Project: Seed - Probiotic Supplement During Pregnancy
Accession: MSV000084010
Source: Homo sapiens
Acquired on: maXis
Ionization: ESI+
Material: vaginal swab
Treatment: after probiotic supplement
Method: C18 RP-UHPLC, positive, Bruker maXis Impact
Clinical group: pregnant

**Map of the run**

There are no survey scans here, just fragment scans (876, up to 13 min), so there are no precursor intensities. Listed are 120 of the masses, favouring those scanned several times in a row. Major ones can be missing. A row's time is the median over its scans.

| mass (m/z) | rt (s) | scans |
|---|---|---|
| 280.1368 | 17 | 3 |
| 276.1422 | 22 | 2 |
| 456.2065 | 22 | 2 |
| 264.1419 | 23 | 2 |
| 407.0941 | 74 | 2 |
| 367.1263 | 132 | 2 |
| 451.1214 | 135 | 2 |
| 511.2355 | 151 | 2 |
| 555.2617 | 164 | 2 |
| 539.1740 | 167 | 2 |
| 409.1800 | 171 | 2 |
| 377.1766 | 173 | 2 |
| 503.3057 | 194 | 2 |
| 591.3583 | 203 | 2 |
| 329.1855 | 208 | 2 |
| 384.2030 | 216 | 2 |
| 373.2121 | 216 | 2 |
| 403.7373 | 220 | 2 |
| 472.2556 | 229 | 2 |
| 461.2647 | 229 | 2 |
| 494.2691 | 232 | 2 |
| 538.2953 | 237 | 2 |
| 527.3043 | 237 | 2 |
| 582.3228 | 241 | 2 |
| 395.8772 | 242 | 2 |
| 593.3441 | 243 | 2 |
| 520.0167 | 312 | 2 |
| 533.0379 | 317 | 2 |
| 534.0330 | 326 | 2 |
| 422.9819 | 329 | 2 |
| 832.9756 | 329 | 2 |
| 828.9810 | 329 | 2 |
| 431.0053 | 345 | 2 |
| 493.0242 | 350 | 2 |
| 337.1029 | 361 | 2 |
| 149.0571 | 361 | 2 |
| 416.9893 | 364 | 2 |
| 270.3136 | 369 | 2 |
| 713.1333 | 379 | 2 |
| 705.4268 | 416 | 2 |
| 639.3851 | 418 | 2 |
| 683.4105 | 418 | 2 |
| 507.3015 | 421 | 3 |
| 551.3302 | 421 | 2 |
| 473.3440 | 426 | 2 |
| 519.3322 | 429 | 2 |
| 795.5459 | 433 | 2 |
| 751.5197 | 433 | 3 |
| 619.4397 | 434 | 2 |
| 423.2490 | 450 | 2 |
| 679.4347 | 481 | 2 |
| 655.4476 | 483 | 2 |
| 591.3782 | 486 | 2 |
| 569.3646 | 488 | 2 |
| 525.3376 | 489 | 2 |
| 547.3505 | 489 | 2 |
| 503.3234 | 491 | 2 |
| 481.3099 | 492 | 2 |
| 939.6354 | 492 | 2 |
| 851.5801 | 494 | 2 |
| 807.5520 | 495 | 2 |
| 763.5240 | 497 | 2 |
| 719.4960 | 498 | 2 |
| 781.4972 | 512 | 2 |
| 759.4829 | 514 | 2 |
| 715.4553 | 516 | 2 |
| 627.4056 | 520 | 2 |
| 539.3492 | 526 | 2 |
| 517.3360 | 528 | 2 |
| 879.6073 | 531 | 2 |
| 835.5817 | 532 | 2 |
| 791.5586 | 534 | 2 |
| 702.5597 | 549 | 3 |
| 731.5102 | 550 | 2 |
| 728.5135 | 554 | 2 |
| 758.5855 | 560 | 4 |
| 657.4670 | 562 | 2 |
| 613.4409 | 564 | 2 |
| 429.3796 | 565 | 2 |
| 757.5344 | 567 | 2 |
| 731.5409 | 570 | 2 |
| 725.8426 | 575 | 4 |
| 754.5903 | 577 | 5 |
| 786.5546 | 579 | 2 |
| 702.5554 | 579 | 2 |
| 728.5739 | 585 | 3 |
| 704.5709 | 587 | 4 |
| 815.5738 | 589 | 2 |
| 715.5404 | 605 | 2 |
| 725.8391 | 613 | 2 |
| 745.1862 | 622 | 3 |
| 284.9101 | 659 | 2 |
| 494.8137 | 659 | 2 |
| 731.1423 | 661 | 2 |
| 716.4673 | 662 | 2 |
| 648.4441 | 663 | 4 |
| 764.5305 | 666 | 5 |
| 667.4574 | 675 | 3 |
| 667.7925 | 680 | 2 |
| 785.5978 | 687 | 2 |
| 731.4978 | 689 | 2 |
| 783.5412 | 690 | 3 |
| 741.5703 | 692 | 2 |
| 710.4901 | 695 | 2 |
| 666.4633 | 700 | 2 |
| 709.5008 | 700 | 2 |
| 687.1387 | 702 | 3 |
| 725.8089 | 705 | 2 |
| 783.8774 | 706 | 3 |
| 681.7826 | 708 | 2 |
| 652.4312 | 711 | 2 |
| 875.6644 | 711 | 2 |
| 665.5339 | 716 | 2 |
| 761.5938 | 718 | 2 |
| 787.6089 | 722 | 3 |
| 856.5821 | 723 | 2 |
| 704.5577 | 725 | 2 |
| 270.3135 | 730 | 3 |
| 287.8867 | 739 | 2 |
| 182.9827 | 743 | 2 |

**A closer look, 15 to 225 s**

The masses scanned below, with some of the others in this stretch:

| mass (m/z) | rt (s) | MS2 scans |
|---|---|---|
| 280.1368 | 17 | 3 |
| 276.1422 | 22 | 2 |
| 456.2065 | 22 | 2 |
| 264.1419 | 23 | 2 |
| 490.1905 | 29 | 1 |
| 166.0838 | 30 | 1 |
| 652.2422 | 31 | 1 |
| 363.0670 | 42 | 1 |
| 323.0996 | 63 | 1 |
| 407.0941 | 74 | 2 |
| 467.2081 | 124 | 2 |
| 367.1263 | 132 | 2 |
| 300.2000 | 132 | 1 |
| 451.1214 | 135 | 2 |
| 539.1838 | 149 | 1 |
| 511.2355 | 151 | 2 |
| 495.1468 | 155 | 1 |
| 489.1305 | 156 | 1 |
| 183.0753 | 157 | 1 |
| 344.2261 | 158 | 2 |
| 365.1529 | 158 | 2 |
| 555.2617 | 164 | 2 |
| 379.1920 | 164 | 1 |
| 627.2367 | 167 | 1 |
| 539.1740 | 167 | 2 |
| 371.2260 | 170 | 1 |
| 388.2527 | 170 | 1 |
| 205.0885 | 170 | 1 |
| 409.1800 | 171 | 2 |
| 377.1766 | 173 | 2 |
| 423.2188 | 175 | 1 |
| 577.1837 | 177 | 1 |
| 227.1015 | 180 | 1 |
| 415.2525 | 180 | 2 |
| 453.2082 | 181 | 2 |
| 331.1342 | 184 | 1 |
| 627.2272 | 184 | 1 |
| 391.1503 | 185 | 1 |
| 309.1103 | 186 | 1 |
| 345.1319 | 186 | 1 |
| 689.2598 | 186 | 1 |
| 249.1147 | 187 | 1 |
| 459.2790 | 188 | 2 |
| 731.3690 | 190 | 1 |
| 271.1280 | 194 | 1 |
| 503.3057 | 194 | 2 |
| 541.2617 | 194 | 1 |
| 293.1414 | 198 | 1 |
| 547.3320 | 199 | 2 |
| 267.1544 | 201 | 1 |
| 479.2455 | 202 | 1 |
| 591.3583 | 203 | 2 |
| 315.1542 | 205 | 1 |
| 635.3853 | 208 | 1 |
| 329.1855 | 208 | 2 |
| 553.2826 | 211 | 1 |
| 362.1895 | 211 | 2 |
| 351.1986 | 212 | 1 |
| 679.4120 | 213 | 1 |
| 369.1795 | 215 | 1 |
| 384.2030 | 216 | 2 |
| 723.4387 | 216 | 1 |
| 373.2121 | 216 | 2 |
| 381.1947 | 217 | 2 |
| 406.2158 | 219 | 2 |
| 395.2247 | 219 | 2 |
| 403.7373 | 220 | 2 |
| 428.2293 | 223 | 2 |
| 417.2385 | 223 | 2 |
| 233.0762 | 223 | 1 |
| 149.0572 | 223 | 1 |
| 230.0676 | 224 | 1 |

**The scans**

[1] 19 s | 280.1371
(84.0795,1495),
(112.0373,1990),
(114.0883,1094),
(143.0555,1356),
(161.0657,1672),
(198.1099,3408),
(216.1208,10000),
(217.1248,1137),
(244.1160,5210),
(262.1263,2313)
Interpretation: Neutral losses: H2O to 262.1263, 2 H2O to 244.1160, CH2O2 + H2O to 216.1208. Ion formula C11H22NO7+; adduct and structure open. This scan alone may not settle the call.

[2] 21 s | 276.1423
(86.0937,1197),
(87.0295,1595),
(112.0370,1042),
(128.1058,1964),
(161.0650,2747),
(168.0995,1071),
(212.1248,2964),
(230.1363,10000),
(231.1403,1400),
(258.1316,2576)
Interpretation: Neutral losses: H2O to 258.1316, CH2O2 to 230.1363, CH2O2 + H2O to 212.1248. Ion formula C12H22NO6+; adduct and structure open. This scan alone may not settle the call.

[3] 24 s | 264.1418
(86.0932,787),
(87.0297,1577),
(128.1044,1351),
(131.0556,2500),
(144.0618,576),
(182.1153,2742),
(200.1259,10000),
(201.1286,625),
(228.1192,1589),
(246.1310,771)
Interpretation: Neutral losses: 2 H2O to 228.1192, CH2O2 + H2O to 200.1259. No confident formula. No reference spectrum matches.

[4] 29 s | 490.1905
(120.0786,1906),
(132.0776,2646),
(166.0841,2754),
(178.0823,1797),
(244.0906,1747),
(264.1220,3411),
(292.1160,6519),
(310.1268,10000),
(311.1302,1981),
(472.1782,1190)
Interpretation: C21H32NO12+; most likely C21H31NO12 as [M+H]+. No structure assigned. Likely class: Carboxylic acids and derivatives.
Ranked candidates for C21H31NO12 [M+H]+:
O=C(O)C(Cc1ccccc1)NCC1(O)OCC(O)C(OC2OC(CO)C(O)C(O)C2O)C1O 0.24
O=C(O)C(Cc1ccccc1)NCC1(O)OC(CO)C(OC2OC(CO)C(O)C(O)C2O)C1O (in silico) 0.06
not listed 0.70

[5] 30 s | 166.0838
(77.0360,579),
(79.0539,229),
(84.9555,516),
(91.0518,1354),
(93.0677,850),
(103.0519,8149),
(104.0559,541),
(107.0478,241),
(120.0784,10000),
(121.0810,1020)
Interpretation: Neutral losses: CH2O2 to 120.0784, C2H5NO2 to 91.0518. No confident formula. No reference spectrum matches.

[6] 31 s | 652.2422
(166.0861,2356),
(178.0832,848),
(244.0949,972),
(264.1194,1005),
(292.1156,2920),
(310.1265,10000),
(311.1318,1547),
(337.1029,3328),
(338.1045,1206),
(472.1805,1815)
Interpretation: Assigned ions: 472.1805 C21H30NO11+, 166.0861 C9H12NO2+. C27H42NO17+; most likely C27H41NO17 as [M+H]+. No structure assigned.

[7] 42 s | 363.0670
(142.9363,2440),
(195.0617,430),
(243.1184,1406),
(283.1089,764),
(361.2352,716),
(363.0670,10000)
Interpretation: Ion formula probably C15H16NaO9+. Another ion of the same compound would help confirm this.

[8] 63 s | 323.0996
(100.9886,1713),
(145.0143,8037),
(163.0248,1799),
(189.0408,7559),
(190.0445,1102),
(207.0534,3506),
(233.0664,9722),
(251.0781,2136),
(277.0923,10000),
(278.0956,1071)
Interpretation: Neutral losses: CH2O2 to 277.0923. Tentative formulas, best first: C13H15N4O6+, score 0.57. Top candidate: [M+H]+ of C13H14N4O6. Assuming C13H15N4O6+: fragments: 277.0923 C12H13N4O4+, 233.0664 C10H9N4O3+. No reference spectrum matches.

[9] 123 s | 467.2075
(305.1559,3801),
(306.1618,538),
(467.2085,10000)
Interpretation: Neutral losses: C6H10O5 to 305.1559. C18H36NaO12+; most likely C18H36O12 as [M+Na]+. No structure assigned.
Ranked candidates for C18H36O12 [M+Na]+:
OCCOCCOCCOCCOCCOCCOC1OC(CO)C(O)C(O)C1O (in silico) 0.16
not listed 0.84

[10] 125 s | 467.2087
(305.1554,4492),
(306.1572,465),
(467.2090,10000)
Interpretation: Neutral losses: C6H10O5 to 305.1554. C18H36NaO12+; most likely C18H36O12 as [M+Na]+. No structure assigned. This scan alone may not settle the call.
Ranked candidates for C18H36O12 [M+Na]+:
OCCOCCOCCOCCOCCOCCOC1OC(CO)C(O)C(O)C1O (in silico) 0.11
not listed 0.89

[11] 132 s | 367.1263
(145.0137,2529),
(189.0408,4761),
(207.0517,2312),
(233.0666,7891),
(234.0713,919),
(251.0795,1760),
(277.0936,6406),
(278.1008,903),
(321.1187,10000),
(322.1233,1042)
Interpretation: Neutral losses: CH2O2 to 321.1187. Tentative formulas, best first: C14H23O11+, score 0.48; C15H19N4O7+, score 0.12. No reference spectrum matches.

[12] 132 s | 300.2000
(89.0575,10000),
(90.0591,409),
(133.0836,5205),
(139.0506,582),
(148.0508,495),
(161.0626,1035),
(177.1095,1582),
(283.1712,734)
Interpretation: Ion formula probably C12H30NO7+. This scan alone may not settle the call. Some main peaks are unassigned, so the spectrum may be mixed.

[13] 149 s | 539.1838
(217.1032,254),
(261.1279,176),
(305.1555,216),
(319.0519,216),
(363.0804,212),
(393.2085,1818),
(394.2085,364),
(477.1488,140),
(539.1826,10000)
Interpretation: Tentative formulas, best first: C29H32O8P+, score 0.09. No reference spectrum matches.

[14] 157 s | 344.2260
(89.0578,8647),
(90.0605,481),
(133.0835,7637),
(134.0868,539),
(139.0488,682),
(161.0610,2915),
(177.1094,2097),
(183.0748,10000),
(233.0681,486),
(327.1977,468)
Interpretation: Ion formula C14H34NO8+; adduct and structure open. This scan alone may not settle the call. Some main peaks are unassigned, so the spectrum may be mixed.

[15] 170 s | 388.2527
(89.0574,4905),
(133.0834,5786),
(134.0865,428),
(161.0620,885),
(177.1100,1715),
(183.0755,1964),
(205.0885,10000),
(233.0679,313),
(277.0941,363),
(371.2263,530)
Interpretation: Ion formula C16H38NO9+; adduct and structure open. This scan alone may not settle the call. Some main peaks are unassigned, so the spectrum may be mixed.

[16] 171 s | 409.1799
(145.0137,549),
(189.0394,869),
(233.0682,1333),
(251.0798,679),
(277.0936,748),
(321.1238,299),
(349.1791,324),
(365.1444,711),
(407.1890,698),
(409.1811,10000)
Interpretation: Ion formula probably C19H30NaO8+. This scan alone may not settle the call.

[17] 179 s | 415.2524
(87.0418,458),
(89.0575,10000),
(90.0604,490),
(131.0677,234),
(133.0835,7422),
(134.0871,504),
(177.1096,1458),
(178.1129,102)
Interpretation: Ion formula probably C18H39O10+. This scan alone may not settle the call. Some main peaks are unassigned, so the spectrum may be mixed.

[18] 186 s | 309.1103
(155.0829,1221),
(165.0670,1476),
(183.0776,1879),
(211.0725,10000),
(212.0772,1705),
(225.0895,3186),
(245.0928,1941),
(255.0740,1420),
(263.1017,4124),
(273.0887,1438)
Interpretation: Neutral losses: 2 H2O to 273.0887, CH2O2 + H2O to 245.0928. Tentative formulas, best first: C14H17N2O6+, score 0.75. Top candidate: [M+H]+ of C14H16N2O6. Assuming C14H17N2O6+: peaks explained: 263.1017 C13H15N2O4+, 211.0725 C9H11N2O4+. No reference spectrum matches.

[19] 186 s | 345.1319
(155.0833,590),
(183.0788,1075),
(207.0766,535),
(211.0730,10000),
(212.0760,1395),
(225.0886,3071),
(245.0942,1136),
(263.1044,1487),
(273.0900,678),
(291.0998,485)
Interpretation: Neutral losses: C6H10O5 to 183.0788. Peaks explained: 273.0900 C19H13O2+, 263.1044 C18H15O2+, 245.0942 C18H13O+, 183.0788 C13H11O+. Ion formula probably C19H21O6+. Some main peaks are unassigned, so the spectrum may be mixed.

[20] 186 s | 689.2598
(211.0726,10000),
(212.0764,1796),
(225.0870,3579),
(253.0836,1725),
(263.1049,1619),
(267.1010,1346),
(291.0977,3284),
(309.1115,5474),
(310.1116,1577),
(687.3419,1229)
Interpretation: Ion formula probably C38H41O12+. Another ion of the same compound would help confirm this. Some main peaks are unassigned, so the spectrum may be mixed.

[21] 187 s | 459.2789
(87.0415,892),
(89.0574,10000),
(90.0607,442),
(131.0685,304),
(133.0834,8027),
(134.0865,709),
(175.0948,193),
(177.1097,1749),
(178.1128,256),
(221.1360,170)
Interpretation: Ion formula C20H43O11+; adduct and structure open. This scan alone may not settle the call. Some main peaks are unassigned, so the spectrum may be mixed.

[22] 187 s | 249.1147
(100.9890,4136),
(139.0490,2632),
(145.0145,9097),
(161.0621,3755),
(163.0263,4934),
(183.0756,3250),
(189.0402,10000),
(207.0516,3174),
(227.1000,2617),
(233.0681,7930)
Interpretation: Ion formula probably C14H17O4+. This scan alone may not settle the call. Some main peaks are unassigned, so the spectrum may be mixed.

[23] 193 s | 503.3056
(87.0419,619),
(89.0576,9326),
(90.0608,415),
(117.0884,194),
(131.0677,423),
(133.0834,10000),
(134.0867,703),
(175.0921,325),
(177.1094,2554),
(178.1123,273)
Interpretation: Ion formula probably C22H47O12+. This scan alone may not settle the call. Some main peaks are unassigned, so the spectrum may be mixed.

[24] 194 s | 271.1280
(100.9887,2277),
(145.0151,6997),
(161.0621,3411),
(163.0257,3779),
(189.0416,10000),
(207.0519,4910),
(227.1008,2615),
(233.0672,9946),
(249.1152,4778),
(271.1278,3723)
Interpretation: Reads as calcium adduct ion (CaC9H24N2O3Na+).

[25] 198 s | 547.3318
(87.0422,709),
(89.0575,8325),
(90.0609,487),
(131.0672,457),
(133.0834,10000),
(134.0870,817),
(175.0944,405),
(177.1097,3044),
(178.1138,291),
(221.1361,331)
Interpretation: Ion formula C24H51O13+; adduct and structure open. This scan alone may not settle the call. Some main peaks are unassigned, so the spectrum may be mixed.

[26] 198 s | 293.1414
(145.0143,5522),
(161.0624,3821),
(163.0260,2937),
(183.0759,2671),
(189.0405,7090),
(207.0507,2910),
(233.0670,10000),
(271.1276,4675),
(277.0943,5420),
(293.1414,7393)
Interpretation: Reads as calcium adduct ion (CaC15H25O3+).

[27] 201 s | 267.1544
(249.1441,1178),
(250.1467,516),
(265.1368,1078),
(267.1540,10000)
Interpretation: Neutral losses: H2O to 249.1441. Ion formula probably C13H24NaO4+. This scan alone may not settle the call.

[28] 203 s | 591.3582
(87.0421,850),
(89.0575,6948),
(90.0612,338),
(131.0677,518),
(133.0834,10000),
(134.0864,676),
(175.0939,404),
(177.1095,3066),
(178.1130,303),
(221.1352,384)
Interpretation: Ion formula probably C26H55O14+. This scan alone may not settle the call. Some main peaks are unassigned, so the spectrum may be mixed.

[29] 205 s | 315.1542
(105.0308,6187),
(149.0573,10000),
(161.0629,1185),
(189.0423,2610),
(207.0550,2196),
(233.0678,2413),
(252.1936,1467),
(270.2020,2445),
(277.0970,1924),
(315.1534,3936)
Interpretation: Ion formula probably C17H24NaO4+.
Ranked candidates for C17H24O4 [M+Na]+:
2-octanoyloxyethyl benzoate, CCCCCCCC(=O)OCCOC(=O)c1ccccc1 0.18
2-(2-ethylhexanoyloxy)ethyl benzoate, CCCCC(CC)C(=O)OCCOC(=O)c1ccccc1 0.06
not listed 0.76

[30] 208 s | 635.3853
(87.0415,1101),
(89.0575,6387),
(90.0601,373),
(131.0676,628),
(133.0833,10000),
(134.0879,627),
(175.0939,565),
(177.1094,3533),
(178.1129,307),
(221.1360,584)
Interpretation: Ion formula C28H59O15+; adduct and structure open. Another ion of the same compound would help confirm this. Some main peaks are unassigned, so the spectrum may be mixed.

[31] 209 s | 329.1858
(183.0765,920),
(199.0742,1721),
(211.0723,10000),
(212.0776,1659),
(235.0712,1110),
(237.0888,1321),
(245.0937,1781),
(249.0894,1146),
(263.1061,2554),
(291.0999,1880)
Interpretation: Ion formula probably C19H25N2O3+. This scan alone may not settle the call. Some main peaks are unassigned, so the spectrum may be mixed.

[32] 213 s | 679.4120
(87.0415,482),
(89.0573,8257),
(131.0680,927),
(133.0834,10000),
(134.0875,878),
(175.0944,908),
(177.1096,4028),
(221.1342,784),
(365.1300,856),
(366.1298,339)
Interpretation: Ion formula probably C30H63O16+. This spectrum alone may not be enough to confirm it. Some main peaks are unassigned, so the spectrum may be mixed.

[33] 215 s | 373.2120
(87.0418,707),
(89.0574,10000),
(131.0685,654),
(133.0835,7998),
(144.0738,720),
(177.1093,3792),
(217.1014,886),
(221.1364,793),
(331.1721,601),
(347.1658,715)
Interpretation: Reads as magnesium adduct ion (MgC17H35NO4S+).

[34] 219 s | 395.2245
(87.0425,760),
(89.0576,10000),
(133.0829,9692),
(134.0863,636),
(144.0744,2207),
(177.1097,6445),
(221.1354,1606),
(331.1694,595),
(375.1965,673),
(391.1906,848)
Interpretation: Reads as magnesium adduct ion (MgC18H33N3O5+).

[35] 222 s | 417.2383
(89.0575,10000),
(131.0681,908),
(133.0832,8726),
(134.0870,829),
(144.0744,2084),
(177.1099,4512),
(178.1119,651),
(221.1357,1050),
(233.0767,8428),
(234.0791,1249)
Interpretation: Reads as magnesium adduct ion (MgC13H37N4O9+).

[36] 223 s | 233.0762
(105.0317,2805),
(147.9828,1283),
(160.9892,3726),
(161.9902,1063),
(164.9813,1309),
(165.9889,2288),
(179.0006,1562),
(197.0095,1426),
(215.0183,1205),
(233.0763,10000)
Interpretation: Ion formula C11H14NaO4+; adduct and structure open. Some main peaks are unassigned, so the spectrum may be mixed.

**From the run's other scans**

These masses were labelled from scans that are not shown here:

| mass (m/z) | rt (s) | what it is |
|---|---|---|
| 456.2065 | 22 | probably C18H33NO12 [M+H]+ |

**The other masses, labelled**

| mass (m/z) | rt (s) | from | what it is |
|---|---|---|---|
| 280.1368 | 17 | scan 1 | probably C11H22NO7+ |
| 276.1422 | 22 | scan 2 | probably C12H22NO6+ |
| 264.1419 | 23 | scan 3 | not assigned |
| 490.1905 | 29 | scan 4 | probably C21H31NO12 [M+H]+ |
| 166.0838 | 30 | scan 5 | not assigned |
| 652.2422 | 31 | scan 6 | probably C27H41NO17 [M+H]+ |
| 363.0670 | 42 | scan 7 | tentatively C15H16NaO9+ |
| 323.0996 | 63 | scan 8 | not assigned |
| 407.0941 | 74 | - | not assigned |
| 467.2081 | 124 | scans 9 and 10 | probably C18H36O12 [M+Na]+ |
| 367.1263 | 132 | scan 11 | not assigned |
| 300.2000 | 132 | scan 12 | tentatively C12H30NO7+ (the spectrum may be mixed) |
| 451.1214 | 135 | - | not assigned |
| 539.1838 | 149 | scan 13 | not assigned |
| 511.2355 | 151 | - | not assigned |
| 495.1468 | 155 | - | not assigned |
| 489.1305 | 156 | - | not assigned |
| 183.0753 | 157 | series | likely an ethoxylated polymer, in a series 44.026 Da apart in neutral mass |
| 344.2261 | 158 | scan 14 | probably C14H34NO8+ (the spectrum may be mixed) |
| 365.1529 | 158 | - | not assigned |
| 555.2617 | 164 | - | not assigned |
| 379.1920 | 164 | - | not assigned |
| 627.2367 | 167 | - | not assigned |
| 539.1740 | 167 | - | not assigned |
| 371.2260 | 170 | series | likely an ethoxylated polymer, in a series 44.026 Da apart in neutral mass |
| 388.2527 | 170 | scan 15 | probably C16H38NO9+ (the spectrum may be mixed) |
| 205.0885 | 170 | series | likely an ethoxylated polymer, in a series 44.026 Da apart in neutral mass |
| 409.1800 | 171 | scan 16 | tentatively C19H30NaO8+ |
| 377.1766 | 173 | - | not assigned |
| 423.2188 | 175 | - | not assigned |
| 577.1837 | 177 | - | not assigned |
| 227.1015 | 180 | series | likely an ethoxylated polymer, in a series 44.026 Da apart in neutral mass |
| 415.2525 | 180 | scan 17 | tentatively C18H39O10+ (the spectrum may be mixed), in a PEG-type series, so probably a contaminant |
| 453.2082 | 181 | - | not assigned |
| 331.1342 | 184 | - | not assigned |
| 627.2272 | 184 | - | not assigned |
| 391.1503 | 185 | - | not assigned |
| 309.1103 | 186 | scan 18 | not assigned |
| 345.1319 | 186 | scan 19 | tentatively C19H21O6+ (the spectrum may be mixed) |
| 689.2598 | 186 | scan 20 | tentatively C38H41O12+ (the spectrum may be mixed) |
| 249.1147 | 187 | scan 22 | tentatively C14H17O4+ (the spectrum may be mixed), in a PEG-type series, so probably a contaminant |
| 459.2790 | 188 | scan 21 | probably C20H43O11+ (the spectrum may be mixed), in a PEG-type series, so probably a contaminant |
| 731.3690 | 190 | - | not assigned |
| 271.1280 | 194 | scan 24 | probably a calcium adduct ion, in a PEG-type series, so probably a contaminant |
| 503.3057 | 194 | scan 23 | tentatively C22H47O12+ (the spectrum may be mixed), in a PEG-type series, so probably a contaminant |
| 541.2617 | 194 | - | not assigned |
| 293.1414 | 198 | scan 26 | probably a calcium adduct ion, in a PEG-type series, so probably a contaminant |
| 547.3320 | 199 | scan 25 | probably C24H51O13+ (the spectrum may be mixed), in a PEG-type series, so probably a contaminant |
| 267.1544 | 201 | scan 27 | tentatively C13H24NaO4+ |
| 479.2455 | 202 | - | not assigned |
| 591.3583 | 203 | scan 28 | tentatively C26H55O14+ (the spectrum may be mixed), in a PEG-type series, so probably a contaminant |
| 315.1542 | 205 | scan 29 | tentatively C17H24NaO4+, in a PEG-type series, so probably a contaminant |
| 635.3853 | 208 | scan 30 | probably C28H59O15+ (the spectrum may be mixed), in a PEG-type series, so probably a contaminant |
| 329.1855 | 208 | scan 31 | tentatively C19H25N2O3+ (the spectrum may be mixed) |
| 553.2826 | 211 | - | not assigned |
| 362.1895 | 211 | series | likely an ethoxylated polymer, in a series 44.026 Da apart in neutral mass |
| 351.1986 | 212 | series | likely an ethoxylated polymer, in a series 44.026 Da apart in neutral mass |
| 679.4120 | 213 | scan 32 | tentatively C30H63O16+ (the spectrum may be mixed), in a PEG-type series, so probably a contaminant |
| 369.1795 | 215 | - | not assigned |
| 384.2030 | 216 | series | likely an ethoxylated polymer, in a series 44.026 Da apart in neutral mass |
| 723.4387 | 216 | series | likely an ethoxylated polymer, in a series 44.026 Da apart in neutral mass |
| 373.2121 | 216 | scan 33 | probably a magnesium adduct ion, in a PEG-type series, so probably a contaminant |
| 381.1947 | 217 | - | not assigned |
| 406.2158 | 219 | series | likely an ethoxylated polymer, in a series 44.026 Da apart in neutral mass |
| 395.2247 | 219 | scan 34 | probably a magnesium adduct ion, in a PEG-type series, so probably a contaminant |
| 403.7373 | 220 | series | likely an ethoxylated polymer, in a series 44.026 Da apart in neutral mass |
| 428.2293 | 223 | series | likely an ethoxylated polymer, in a series 44.026 Da apart in neutral mass |
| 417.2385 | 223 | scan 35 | probably a magnesium adduct ion, in a PEG-type series, so probably a contaminant |
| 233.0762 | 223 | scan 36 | probably C11H14NaO4+ (the spectrum may be mixed) |
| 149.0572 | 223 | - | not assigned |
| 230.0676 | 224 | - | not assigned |